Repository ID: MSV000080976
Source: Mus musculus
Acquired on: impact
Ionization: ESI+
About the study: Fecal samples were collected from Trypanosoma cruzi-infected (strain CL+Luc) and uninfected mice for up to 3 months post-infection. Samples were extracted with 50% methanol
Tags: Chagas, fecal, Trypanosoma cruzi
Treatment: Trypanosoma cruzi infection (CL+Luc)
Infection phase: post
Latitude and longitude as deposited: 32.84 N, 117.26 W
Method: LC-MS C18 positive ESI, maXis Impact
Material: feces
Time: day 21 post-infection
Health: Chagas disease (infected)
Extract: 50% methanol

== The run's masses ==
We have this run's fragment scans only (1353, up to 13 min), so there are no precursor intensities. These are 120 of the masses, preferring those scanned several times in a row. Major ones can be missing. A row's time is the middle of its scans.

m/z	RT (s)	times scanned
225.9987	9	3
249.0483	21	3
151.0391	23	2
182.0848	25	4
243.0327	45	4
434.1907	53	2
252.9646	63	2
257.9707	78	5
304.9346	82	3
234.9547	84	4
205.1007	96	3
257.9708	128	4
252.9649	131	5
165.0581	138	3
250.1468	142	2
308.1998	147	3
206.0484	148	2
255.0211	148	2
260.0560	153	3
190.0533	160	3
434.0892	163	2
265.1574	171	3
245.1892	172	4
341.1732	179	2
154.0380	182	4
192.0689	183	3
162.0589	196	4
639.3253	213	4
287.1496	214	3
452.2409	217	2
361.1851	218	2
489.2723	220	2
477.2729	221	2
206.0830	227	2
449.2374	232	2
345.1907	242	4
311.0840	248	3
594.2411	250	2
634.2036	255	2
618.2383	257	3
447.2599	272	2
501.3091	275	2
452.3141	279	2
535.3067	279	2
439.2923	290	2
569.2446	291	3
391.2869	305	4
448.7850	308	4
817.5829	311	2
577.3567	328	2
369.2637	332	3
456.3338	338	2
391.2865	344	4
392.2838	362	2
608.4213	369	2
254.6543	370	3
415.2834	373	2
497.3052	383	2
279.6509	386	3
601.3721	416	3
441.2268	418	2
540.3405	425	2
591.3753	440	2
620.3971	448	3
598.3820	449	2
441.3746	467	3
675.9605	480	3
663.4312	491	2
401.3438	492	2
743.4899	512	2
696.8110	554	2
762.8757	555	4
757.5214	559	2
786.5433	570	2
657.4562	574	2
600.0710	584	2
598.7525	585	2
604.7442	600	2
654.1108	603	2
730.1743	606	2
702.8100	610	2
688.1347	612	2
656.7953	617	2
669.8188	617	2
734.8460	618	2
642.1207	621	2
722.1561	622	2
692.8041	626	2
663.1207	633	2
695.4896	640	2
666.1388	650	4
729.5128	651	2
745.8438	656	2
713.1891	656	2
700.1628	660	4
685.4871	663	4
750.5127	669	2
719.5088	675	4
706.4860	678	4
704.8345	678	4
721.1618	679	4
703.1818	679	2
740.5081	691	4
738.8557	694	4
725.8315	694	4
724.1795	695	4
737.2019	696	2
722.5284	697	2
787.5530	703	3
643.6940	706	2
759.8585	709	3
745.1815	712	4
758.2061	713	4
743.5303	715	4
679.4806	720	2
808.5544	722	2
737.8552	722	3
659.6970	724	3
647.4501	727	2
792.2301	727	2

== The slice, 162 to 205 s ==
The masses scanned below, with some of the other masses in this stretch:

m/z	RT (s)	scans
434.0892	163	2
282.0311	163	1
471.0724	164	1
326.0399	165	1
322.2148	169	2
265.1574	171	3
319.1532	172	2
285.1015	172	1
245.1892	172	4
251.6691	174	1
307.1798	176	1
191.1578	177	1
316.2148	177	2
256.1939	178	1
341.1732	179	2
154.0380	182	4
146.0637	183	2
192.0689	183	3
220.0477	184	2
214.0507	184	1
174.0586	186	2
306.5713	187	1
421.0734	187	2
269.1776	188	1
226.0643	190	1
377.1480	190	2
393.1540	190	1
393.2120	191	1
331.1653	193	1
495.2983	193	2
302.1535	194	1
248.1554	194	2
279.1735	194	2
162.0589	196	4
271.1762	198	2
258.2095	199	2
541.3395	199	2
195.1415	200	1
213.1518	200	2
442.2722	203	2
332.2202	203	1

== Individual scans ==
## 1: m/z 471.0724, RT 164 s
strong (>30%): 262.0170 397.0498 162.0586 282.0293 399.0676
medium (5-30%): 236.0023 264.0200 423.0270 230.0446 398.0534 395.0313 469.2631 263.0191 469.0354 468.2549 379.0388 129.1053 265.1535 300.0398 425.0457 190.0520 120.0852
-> Likely metal adduct ion.

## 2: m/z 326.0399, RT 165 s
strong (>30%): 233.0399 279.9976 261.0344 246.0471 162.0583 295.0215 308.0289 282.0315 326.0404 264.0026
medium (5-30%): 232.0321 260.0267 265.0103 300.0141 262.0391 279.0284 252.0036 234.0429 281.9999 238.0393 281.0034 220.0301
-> [M+H]+ of C11H11N5O3S2, probably Urothion, CSc1c(C(O)CO)sc2nc3nc(N)[nH]c(=O)c3nc12.
Possible structures for C11H11N5O3S2 [M+H]+ (probability): Urothion, CSc1c(C(O)CO)sc2nc3nc(N)[nH]c(=O)c3nc12, p=0.80; not listed, p=0.20

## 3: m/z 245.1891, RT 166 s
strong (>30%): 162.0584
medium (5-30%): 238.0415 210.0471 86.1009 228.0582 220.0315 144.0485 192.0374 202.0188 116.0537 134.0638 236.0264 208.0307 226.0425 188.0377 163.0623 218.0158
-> Ion formula probably C12H25N2O3+. A better scan would help confirm this. Some main peaks are unassigned, so the spectrum may be mixed.

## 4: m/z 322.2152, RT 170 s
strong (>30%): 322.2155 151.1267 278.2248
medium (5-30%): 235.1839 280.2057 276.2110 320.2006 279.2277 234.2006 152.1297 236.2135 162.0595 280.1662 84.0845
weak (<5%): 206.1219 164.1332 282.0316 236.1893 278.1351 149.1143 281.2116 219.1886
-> Mass differences fit C2H2O to 280.2057, CO2 to 278.2248, CH2O2 to 276.2110.

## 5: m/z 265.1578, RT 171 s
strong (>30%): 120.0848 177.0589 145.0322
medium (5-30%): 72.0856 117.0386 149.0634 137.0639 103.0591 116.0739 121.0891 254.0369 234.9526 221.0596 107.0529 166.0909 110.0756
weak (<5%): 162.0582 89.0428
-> Ion C14H21N2O3+, likely [M+H]+ of C14H20N2O3; structure open. Some main peaks are unassigned, so the spectrum may be mixed.

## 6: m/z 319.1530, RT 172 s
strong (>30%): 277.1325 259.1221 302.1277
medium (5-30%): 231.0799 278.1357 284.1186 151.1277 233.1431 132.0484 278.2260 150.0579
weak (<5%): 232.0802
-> Ion formula probably C14H19N6O3+. A better scan would help confirm this.

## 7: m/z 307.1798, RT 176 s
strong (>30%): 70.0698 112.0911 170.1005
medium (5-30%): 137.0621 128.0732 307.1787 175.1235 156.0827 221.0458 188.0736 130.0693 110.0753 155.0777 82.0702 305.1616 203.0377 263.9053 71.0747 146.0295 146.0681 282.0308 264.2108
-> Ion formula probably C15H23N4O3+. This spectrum alone may not be enough to confirm it. Some main peaks are unassigned, so the spectrum may be mixed.

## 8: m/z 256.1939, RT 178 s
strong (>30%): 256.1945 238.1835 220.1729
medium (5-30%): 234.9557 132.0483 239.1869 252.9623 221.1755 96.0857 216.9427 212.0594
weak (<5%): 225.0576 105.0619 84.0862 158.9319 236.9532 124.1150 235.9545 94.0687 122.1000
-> Mass differences fit H2O to 238.1835, 2 H2O to 220.1729.

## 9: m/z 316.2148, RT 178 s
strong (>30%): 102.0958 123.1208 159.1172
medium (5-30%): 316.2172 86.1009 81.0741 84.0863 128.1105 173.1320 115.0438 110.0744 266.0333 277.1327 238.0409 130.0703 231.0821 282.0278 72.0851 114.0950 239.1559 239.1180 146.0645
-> Ion formula C16H30NO5+; adduct and structure open. A better scan would help confirm this. Some main peaks are unassigned, so the spectrum may be mixed.

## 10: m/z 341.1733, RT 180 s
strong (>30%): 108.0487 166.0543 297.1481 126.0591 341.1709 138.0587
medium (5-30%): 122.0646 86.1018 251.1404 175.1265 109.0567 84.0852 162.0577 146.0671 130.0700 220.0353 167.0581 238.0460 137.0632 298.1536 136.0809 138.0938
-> Likely metal adduct ion.

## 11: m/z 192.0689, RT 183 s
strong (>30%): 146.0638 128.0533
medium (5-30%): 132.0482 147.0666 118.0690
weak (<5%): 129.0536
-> [M+H]+ of C7H13NO3S; best candidate, uncertain: N-acetyl-dl-methionine, CSCCC(NC(C)=O)C(=O)O. Class: Carboxylic acids and derivatives.
Possible structures for C7H13NO3S [M+H]+ (probability): N-acetyl-dl-methionine, CSCCC(NC(C)=O)C(=O)O, p=0.52; CC(=O)CNC(CCS)C(=O)O, p=0.05; not listed, p=0.43

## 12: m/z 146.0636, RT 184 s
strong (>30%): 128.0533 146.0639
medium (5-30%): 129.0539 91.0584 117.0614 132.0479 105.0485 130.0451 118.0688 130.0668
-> Ion C6H12NOS+, likely [M+H]+ of C6H11NOS; structure open. A better scan would help confirm this.

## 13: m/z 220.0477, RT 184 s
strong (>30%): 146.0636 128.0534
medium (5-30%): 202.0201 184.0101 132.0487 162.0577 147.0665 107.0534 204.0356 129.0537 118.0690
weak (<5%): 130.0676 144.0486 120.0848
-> Ranked ion formulas (unconfirmed): C8H14NO2S2+ 0.20.

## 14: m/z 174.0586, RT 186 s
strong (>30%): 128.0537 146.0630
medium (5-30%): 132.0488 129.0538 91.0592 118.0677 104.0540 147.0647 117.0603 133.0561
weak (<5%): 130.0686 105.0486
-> Comes out with scan 11, and the two masses fit one molecule, C7H13NO3S, as [M+H]+ there and [M+H-H2O]+ here. That would make the ion C7H12NO2S+.
Possible structures for C7H13NO3S [M+H-H2O]+ (probability): N-acetyl-dl-methionine, CSCCC(NC(C)=O)C(=O)O, p=0.21; not listed, p=0.79

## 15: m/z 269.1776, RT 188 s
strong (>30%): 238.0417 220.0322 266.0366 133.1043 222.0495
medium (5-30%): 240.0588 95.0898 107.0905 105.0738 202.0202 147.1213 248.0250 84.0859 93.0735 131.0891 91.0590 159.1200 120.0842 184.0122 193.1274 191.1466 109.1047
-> Ion formula probably C15H25O4+. A better scan would help confirm this. Some main peaks are unassigned, so the spectrum may be mixed.

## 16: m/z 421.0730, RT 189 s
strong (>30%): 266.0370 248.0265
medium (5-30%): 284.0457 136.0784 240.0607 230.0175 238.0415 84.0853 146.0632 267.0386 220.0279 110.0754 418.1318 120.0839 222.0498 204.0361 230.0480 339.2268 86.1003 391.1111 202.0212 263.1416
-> Ranked ion formulas (unconfirmed): C18H17N2O8S+ 0.10.

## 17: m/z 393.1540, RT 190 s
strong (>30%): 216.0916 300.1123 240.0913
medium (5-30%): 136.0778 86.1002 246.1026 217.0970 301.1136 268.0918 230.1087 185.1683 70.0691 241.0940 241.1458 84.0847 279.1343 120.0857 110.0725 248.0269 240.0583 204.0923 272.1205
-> Ion C16H21N6O6+, likely [M+H]+ of C16H20N6O6; structure open. A better scan would help confirm this.
Possible structures for C16H20N6O6 [M+H]+ (probability): COC(=O)NC(C(=O)OC)C(O)Cc1c(C)nc2n(C)c3nc[nH]c3c(=O)n12, p=0.39; not listed, p=0.61

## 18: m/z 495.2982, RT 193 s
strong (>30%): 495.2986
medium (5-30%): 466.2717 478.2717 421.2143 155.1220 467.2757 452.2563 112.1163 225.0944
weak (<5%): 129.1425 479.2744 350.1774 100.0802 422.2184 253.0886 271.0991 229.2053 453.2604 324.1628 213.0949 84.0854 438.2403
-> Ion C28H39N4O4+, likely [M+H]+ of C28H38N4O4; structure open. Class: Macrolactams.
Possible structures for C28H38N4O4 [M+H]+ (probability): O=C1CC2NCCCNCCCCN(CCCN1)C(=O)CCc1ccc(O)c(c1)Oc1ccc2cc1 (in silico), p=0.17; not listed, p=0.83

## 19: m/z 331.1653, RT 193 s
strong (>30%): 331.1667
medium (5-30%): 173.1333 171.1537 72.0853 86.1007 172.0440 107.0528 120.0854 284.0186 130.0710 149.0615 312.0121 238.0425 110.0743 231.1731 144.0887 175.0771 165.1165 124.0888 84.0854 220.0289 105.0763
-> Ion formula probably C16H24N2NaO4+. This ion alone may not settle the call.

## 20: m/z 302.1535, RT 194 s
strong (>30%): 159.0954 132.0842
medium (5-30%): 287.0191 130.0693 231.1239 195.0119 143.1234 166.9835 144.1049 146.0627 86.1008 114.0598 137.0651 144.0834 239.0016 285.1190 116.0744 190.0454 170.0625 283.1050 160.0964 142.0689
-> Ion formula probably C16H20N3O3+. A better scan would help confirm this. Some main peaks are unassigned, so the spectrum may be mixed.

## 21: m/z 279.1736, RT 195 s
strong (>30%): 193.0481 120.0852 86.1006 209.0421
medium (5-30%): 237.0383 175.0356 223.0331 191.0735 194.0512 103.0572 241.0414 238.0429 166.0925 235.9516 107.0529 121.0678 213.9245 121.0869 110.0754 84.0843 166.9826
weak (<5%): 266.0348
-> Ion formula probably C15H23N2O3+. A better scan would help confirm this. Some main peaks are unassigned, so the spectrum may be mixed.

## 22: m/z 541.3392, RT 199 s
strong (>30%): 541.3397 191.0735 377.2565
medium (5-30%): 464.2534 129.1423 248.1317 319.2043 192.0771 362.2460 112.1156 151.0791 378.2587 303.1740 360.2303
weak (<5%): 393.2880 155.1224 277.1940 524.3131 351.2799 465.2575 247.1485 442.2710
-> Ion C30H45N4O5+, likely [M+H]+ of C30H44N4O5; structure open.

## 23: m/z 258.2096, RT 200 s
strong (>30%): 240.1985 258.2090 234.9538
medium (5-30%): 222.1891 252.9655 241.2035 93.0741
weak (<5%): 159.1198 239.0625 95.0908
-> Ion formula probably C14H28NO3+. A better scan would help confirm this.

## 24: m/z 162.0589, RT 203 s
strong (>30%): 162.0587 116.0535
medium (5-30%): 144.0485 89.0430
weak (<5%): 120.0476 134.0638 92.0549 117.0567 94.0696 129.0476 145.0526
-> Ion C6H12NO2S+, likely [M+H]+ of C6H11NO2S; structure open.

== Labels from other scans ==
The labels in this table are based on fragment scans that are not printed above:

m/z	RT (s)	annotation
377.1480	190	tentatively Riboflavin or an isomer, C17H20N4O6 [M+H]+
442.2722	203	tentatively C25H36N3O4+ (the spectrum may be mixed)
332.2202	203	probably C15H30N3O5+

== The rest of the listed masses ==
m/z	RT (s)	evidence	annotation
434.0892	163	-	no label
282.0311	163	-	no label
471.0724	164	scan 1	probably a metal adduct ion
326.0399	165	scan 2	likely Urothion, C11H11N5O3S2 [M+H]+
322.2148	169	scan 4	no label
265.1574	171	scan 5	probably C14H20N2O3 [M+H]+ (the spectrum may be mixed)
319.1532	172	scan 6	tentatively C14H19N6O3+
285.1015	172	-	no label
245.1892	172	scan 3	tentatively C12H25N2O3+ (the spectrum may be mixed)
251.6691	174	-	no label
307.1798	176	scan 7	tentatively C15H23N4O3+ (the spectrum may be mixed)
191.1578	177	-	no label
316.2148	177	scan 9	probably C16H30NO5+ (the spectrum may be mixed)
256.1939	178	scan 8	no label
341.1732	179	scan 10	probably a metal adduct ion
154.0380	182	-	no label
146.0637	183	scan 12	probably C6H11NOS [M+H]+
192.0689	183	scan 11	tentatively N-acetyl-dl-methionine, C7H13NO3S [M+H]+
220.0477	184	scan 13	no label
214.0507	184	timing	probably [M+Na]+ of the molecule that gives 192.0689 (tentatively N-acetyl-dl-methionine)
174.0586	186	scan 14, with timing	probably [M+H-H2O]+ of the molecule that gives 192.0689 (tentatively N-acetyl-dl-methionine)
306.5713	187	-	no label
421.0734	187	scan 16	no label
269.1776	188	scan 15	tentatively C15H25O4+ (the spectrum may be mixed)
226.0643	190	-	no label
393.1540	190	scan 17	probably C16H20N6O6 [M+H]+
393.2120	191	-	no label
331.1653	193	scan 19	tentatively C16H24N2NaO4+
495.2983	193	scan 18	probably C28H38N4O4 [M+H]+
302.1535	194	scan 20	tentatively C16H20N3O3+ (the spectrum may be mixed)
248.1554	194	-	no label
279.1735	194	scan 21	tentatively C15H23N2O3+ (the spectrum may be mixed)
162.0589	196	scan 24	probably C6H11NO2S [M+H]+
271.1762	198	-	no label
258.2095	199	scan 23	tentatively C14H28NO3+
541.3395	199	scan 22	probably C30H44N4O5 [M+H]+
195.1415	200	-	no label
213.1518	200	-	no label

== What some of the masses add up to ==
- At 183 s, 3 masses probably come from one molecule, tentatively N-acetyl-dl-methionine (C7H13NO3S): 192.0689 [M+H]+, 214.0507 [M+Na]+ and 174.0586 [M+H-H2O]+.